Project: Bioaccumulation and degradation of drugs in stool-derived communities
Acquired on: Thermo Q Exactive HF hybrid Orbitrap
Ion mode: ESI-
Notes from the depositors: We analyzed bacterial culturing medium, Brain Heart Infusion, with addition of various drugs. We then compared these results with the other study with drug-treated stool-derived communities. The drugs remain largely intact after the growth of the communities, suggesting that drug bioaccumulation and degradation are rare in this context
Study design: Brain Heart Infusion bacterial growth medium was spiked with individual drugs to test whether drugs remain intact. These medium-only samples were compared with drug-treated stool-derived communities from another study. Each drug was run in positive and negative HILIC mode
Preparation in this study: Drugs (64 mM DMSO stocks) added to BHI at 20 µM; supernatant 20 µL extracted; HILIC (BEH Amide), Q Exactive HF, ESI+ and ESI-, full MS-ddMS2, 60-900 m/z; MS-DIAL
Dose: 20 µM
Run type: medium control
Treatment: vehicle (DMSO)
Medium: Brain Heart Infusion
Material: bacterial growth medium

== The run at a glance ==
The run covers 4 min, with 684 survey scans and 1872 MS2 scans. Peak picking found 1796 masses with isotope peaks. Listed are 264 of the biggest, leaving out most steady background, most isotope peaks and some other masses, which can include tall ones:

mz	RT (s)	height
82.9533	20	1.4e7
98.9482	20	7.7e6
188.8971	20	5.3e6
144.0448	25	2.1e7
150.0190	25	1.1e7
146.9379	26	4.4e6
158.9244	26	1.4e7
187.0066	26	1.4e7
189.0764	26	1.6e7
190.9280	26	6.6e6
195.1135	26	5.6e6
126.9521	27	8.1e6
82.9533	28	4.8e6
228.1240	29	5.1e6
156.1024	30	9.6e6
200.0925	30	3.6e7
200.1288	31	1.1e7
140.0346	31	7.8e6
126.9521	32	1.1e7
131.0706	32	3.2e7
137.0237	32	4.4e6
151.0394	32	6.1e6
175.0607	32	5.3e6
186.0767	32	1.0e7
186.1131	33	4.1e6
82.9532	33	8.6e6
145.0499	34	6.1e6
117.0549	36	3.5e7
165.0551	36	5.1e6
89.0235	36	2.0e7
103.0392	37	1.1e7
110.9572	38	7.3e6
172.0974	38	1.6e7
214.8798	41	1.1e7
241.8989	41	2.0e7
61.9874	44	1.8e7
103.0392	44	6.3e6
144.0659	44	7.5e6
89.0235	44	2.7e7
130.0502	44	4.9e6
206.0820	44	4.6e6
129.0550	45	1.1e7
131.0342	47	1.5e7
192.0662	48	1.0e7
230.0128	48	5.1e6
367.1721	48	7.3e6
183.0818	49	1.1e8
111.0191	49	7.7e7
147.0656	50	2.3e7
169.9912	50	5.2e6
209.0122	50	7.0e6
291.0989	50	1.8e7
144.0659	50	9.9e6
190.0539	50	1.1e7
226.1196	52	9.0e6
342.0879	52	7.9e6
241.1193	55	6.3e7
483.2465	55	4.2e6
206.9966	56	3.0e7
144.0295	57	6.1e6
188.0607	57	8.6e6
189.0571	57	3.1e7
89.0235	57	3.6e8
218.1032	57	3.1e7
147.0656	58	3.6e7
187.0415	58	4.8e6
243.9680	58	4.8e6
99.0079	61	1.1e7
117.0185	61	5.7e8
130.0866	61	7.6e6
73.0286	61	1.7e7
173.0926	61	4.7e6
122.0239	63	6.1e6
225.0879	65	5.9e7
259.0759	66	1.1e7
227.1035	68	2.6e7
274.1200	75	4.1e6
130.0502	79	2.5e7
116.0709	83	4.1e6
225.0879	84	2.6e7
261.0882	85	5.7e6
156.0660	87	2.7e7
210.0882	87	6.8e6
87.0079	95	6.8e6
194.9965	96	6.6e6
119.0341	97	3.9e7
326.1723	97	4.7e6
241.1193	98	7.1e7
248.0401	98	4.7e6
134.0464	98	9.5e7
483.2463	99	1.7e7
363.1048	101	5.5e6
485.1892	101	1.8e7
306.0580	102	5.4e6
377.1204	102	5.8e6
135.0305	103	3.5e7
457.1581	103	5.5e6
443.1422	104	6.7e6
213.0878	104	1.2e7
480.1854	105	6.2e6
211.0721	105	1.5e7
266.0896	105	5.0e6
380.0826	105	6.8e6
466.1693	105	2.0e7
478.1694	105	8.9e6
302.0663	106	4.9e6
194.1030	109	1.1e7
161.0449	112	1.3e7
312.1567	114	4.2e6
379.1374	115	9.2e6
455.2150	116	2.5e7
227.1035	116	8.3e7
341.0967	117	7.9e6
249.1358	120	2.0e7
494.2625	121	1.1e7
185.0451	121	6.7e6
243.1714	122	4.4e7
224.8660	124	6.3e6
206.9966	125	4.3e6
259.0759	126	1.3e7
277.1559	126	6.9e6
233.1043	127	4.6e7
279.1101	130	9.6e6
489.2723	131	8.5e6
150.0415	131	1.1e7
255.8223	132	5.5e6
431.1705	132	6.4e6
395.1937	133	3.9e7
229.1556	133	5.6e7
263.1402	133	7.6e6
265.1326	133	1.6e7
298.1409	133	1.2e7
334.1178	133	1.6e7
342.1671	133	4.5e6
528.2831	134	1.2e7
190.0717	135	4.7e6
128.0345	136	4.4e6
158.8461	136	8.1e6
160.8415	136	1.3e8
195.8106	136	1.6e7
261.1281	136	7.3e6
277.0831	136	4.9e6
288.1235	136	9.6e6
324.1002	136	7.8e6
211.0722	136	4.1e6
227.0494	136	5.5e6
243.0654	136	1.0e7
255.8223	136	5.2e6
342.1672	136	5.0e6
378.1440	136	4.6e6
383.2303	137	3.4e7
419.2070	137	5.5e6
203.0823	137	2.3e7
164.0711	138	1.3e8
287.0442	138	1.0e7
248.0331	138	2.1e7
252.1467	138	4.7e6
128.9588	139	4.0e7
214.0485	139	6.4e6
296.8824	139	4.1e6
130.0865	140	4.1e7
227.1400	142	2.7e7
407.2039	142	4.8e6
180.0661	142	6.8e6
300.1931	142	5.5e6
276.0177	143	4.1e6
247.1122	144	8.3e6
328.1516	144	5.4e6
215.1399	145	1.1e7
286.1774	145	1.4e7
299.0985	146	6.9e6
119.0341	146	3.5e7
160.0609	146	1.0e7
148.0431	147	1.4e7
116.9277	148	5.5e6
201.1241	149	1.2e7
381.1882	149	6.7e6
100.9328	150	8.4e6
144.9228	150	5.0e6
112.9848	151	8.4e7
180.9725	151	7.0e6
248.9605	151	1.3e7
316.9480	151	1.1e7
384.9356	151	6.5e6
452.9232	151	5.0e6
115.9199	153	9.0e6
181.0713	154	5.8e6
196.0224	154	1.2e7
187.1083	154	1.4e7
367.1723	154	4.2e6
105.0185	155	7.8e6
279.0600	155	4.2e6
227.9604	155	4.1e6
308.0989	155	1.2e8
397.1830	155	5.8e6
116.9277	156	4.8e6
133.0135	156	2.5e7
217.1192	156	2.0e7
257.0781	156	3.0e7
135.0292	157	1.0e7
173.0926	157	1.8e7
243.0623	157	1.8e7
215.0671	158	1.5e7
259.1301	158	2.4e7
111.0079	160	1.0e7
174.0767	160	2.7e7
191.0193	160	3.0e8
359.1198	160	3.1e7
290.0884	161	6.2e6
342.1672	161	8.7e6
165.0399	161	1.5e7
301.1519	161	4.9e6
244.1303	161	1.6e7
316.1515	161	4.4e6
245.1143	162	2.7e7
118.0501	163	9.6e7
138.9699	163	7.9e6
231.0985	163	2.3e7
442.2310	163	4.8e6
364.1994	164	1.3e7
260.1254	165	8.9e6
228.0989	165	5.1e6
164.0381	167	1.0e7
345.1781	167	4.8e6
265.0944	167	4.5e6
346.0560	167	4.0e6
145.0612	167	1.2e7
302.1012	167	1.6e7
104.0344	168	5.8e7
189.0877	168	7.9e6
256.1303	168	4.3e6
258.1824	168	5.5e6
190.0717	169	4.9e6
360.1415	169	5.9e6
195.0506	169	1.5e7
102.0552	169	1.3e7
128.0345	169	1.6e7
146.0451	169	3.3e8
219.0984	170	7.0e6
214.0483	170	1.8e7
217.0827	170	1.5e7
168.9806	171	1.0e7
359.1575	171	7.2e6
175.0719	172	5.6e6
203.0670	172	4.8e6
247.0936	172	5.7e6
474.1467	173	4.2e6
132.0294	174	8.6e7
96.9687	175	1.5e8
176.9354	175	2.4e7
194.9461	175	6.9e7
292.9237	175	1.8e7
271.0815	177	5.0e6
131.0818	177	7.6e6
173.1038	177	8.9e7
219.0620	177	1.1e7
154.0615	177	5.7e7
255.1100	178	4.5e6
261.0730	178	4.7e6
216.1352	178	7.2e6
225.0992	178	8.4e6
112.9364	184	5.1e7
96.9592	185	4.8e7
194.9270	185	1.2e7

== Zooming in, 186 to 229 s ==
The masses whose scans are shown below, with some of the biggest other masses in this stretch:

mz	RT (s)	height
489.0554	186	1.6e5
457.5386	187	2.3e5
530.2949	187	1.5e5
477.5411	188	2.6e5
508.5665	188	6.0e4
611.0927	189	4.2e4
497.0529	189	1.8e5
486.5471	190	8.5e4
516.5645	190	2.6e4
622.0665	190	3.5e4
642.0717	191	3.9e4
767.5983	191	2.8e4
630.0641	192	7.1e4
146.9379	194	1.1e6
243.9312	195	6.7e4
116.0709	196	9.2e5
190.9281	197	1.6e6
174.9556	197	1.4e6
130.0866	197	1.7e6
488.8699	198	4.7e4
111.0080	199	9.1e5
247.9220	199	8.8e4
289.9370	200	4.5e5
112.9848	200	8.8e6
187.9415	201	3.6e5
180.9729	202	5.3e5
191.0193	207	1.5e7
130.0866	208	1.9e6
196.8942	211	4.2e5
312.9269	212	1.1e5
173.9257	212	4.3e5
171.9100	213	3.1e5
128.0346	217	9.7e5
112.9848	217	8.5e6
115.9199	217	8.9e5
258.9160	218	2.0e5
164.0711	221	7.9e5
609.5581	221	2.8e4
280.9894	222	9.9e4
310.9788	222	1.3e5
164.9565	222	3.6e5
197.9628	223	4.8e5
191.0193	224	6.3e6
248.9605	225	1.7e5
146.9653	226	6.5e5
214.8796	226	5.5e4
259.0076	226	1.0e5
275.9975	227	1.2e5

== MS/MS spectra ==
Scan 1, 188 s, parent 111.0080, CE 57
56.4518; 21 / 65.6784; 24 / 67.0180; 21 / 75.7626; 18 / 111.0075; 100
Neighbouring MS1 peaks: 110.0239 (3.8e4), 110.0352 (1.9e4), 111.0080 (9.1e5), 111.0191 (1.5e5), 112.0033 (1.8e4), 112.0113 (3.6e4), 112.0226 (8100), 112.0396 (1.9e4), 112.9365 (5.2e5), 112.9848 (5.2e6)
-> Mass differences fit CO2 to 67.0180. Composition C5H3O3-; not identified further. This scan alone may not settle the call.

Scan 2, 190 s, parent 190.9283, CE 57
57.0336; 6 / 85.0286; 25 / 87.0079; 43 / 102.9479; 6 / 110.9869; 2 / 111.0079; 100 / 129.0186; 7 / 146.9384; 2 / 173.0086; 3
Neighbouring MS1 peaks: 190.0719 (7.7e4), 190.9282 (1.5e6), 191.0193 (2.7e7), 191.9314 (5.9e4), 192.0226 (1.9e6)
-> Reads as inorganic or metal-containing ion. This scan alone may not settle the call. (p = 0.78) The spectrum may be mixed.

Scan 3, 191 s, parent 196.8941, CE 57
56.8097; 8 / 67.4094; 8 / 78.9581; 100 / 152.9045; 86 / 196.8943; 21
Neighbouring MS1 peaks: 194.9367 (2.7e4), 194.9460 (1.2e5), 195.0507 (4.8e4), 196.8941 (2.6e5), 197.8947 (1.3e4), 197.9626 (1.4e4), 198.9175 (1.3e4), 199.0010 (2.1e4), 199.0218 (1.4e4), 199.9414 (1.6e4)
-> Reads as inorganic or metal-containing ion. This scan alone may not settle the call. (p = 0.78)

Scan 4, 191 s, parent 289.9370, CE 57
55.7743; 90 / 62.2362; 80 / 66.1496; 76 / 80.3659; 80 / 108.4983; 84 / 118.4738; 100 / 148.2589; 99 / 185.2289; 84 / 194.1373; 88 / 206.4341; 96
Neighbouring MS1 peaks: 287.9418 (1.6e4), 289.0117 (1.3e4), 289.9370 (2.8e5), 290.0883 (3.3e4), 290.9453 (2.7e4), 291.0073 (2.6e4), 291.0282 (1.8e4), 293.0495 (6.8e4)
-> Reads as inorganic or metal-containing ion. This scan alone may not settle the call. (p = 0.78)

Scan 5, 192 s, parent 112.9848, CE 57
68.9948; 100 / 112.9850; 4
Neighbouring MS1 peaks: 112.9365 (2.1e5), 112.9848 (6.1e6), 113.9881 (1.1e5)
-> Mass differences fit CO2 to 68.9948. Likely Trifluoroacetic acid, O=C(O)C(F)(F)F (C2HF3O2, [M-H]-). (p = 0.81). Likely class: Carboxylic acids and derivatives.
Possible structures for C2HF3O2 [M-H]- (probability): 0.81 Trifluoroacetic acid, O=C(O)C(F)(F)F; 0.19 not listed

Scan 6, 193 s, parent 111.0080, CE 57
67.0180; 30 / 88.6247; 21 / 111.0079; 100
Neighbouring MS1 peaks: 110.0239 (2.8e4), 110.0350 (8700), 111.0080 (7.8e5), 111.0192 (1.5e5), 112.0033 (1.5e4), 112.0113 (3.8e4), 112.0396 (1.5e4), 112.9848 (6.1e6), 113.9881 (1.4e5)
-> Mass differences fit CO2 to 67.0180. Likely formula C5H4O3 ([M-H]-, ion C5H3O3-). This scan alone may not settle the call. (p = 0.73).
Possible structures for C5H4O3 [M-H]- (probability): 0.29 3-Furoic acid, O=C(O)c1ccoc1; 0.06 2-Furoic acid, O=C(O)c1ccco1; 0.03 4-hydroxy-5-methylidenefuran-2-one, C=C1OC(=O)C=C1O; 0.03 Itaconic anhydride, C=C1CC(=O)OC1=O; 0.59 not listed

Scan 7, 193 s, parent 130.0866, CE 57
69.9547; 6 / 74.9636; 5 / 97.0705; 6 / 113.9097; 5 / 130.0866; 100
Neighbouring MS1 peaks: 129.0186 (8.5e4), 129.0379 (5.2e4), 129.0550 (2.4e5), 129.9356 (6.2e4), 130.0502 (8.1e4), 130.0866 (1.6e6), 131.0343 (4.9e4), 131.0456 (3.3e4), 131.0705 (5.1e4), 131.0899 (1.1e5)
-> Best ion formula, uncertain: C6H12NO2-.

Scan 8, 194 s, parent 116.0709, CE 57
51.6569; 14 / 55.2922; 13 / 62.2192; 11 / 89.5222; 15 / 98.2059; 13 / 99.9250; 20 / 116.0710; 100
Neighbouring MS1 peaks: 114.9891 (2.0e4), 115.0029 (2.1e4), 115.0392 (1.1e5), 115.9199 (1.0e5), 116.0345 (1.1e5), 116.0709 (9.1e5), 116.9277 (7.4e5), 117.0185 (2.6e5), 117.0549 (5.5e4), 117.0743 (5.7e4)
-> Composition C5H10NO2-; not identified further. This scan alone may not settle the call.

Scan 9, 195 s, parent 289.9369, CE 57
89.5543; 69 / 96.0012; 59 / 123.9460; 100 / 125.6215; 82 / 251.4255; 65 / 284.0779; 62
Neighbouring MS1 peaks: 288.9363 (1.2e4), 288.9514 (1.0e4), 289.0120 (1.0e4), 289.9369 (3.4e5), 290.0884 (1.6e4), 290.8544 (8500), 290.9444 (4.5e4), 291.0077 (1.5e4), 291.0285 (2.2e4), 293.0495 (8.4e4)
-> Reads as inorganic or metal-containing ion. This scan alone may not settle the call. (p = 0.78)

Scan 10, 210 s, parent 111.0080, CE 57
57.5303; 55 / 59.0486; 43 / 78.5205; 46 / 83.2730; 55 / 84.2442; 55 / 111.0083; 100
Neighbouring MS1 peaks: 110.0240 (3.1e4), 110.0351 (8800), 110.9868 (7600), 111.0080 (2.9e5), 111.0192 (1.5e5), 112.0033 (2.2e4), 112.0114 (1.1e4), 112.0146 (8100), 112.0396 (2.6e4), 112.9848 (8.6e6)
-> Best ion formula, uncertain: C5H3O3-. This scan alone may not settle the call. Much of the strong signal is not assigned to this ion.

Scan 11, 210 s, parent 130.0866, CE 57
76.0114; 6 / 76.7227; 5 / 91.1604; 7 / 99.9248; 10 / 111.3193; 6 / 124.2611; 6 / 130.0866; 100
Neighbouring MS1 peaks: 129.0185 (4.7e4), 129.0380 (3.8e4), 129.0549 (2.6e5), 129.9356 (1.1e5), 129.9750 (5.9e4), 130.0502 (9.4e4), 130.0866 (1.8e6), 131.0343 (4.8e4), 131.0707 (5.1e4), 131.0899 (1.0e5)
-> Best ion formula, uncertain: C6H12NO2-. This scan alone may not settle the call.

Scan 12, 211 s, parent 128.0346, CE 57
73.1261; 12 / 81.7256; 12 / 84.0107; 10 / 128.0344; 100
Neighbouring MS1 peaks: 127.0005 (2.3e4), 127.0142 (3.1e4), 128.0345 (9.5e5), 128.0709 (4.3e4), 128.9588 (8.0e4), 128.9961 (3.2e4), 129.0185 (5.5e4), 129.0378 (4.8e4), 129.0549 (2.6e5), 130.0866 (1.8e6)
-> Composition C5H6NO3-; not identified further. This scan alone may not settle the call.

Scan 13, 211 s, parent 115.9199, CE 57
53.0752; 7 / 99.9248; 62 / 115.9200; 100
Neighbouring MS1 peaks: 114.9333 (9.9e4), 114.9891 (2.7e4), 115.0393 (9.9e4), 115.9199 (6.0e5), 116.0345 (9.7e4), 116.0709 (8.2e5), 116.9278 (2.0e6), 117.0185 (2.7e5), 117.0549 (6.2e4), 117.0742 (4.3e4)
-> Reads as inorganic or metal-containing ion. This scan alone may not settle the call. (p = 0.78) The spectrum may be mixed.

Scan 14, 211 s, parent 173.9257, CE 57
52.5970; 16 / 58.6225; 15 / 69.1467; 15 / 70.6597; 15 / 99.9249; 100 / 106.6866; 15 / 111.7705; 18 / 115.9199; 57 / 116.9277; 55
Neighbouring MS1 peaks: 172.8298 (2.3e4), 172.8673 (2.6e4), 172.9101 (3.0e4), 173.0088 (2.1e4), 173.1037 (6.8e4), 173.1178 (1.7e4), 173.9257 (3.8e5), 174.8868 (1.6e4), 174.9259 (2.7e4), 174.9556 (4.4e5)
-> Reads as metal adduct ion. (p = 0.86)

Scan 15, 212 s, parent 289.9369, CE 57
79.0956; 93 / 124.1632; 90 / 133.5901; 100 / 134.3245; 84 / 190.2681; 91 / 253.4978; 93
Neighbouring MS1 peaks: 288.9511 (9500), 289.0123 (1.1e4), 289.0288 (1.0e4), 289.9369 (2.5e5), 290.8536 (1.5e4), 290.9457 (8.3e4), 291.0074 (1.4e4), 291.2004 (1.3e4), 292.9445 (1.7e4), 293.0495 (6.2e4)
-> Reads as inorganic or metal-containing ion. This scan alone may not settle the call. (p = 0.78)

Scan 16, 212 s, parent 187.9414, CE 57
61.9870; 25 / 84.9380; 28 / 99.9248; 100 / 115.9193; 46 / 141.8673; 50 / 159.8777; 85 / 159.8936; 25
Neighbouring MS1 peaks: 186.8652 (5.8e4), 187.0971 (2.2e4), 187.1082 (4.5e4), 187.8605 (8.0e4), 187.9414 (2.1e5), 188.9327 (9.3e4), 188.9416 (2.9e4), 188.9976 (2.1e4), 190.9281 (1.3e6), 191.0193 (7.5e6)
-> Reads as inorganic or metal-containing ion. (p = 0.80)

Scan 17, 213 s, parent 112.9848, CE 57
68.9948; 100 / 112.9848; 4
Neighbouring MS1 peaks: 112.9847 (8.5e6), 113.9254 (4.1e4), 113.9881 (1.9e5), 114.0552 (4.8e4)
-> Mass differences fit CO2 to 68.9948. Tentatively Trifluoroacetic acid, O=C(O)C(F)(F)F (C2HF3O2, [M-H]-). This scan alone may not settle the call. (p = 0.55).
Possible structures for C2HF3O2 [M-H]- (probability): 0.55 Trifluoroacetic acid, O=C(O)C(F)(F)F; 0.45 not listed

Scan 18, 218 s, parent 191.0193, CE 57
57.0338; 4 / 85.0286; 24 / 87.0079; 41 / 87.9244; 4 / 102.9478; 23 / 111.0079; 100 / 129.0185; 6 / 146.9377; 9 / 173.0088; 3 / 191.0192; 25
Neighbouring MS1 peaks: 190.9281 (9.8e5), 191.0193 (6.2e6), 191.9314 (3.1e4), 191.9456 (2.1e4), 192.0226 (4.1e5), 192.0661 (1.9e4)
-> Assigned ions: 129.0185 C5H5O4-, 111.0079 C5H3O3-, 87.0079 C3H3O3-, 85.0286 C4H5O2-. [M-H]-, C6H8O7, O=C(O)CC(O)(CC(=O)O)C(=O)O, Citric acid [level 2]

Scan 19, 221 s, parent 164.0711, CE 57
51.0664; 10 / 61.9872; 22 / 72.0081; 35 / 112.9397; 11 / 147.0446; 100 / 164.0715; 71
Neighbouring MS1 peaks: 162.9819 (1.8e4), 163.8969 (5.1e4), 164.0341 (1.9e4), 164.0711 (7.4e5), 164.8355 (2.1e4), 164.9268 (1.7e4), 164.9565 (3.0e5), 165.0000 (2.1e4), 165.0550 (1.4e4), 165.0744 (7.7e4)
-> Composition C9H10NO2-; not identified further. (p = 0.98) Likely class: Carboxylic acids and derivatives.

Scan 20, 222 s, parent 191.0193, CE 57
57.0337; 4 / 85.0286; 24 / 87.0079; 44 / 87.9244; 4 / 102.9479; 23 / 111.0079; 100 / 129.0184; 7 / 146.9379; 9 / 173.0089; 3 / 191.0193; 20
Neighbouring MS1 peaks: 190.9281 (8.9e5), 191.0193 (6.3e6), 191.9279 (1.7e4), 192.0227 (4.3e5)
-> Level 2: Citric acid | C6H8O7 | [M-H]- | O=C(O)CC(O)(CC(=O)O)C(=O)O

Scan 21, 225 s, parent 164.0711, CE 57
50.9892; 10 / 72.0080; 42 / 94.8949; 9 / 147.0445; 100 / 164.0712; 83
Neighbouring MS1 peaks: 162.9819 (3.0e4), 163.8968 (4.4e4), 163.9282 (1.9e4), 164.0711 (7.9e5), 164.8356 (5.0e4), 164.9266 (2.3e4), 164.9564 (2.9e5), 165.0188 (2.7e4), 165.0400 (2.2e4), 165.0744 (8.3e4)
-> Likely formula C9H11NO2 ([M-H]-, ion C9H10NO2-). (p = 0.96)

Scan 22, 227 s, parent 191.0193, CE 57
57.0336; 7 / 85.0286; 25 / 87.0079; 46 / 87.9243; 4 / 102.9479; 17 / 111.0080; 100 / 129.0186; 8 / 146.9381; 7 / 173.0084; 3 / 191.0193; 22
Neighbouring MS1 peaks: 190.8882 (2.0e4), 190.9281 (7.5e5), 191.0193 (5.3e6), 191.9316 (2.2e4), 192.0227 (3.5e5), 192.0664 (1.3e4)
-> Fragment formulas: 173.0084 C6H5O6-, 129.0186 C5H5O4-, 111.0080 C5H3O3-, 87.0079 C3H3O3-, 85.0286 C4H5O2-, 57.0336 C3H5O-. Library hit: Citric acid; C6H8O7; [M-H]-; O=C(O)CC(O)(CC(=O)O)C(=O)O.

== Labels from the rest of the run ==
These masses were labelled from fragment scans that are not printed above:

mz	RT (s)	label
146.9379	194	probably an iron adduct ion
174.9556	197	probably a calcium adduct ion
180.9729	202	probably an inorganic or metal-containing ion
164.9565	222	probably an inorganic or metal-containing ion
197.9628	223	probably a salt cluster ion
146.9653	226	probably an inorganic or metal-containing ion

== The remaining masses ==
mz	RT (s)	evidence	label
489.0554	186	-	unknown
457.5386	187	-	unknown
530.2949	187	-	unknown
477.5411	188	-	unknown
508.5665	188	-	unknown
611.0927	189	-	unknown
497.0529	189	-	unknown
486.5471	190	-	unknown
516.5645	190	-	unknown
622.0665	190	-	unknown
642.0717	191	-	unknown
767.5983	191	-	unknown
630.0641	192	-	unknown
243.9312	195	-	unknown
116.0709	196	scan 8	probably C5H10NO2-
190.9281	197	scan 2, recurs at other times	probably an inorganic or metal-containing ion (perhaps background, or a peak's tail)
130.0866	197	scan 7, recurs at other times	tentatively C6H12NO2- (perhaps background, or a peak's tail)
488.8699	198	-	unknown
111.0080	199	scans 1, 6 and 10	probably C5H4O3 [M-H]-
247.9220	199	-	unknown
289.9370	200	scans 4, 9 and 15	probably an inorganic or metal-containing ion
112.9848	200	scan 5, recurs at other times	likely Trifluoroacetic acid, C2HF3O2 [M-H]-, usually a lab contaminant (perhaps background, or a peak's tail)
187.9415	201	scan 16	probably an inorganic or metal-containing ion
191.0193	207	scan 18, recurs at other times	putatively Citric acid, C6H8O7 [M-H]- (perhaps background, or a peak's tail)
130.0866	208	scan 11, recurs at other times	tentatively C6H12NO2- (perhaps background, or a peak's tail)
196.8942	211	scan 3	probably an inorganic or metal-containing ion
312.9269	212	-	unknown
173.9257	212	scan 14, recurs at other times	probably a metal adduct ion (perhaps background, or a peak's tail)
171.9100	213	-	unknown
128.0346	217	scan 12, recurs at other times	probably C5H6NO3- (perhaps background, or a peak's tail)
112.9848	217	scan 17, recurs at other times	tentatively Trifluoroacetic acid, C2HF3O2 [M-H]-, usually a lab contaminant (perhaps background, or a peak's tail)
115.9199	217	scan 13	probably an inorganic or metal-containing ion
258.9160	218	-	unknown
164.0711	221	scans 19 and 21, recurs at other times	probably C9H11NO2 [M-H]- (perhaps background, or a peak's tail)
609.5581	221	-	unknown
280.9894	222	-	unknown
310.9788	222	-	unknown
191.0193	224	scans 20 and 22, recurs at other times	putatively Citric acid, C6H8O7 [M-H]- (perhaps background, or a peak's tail)
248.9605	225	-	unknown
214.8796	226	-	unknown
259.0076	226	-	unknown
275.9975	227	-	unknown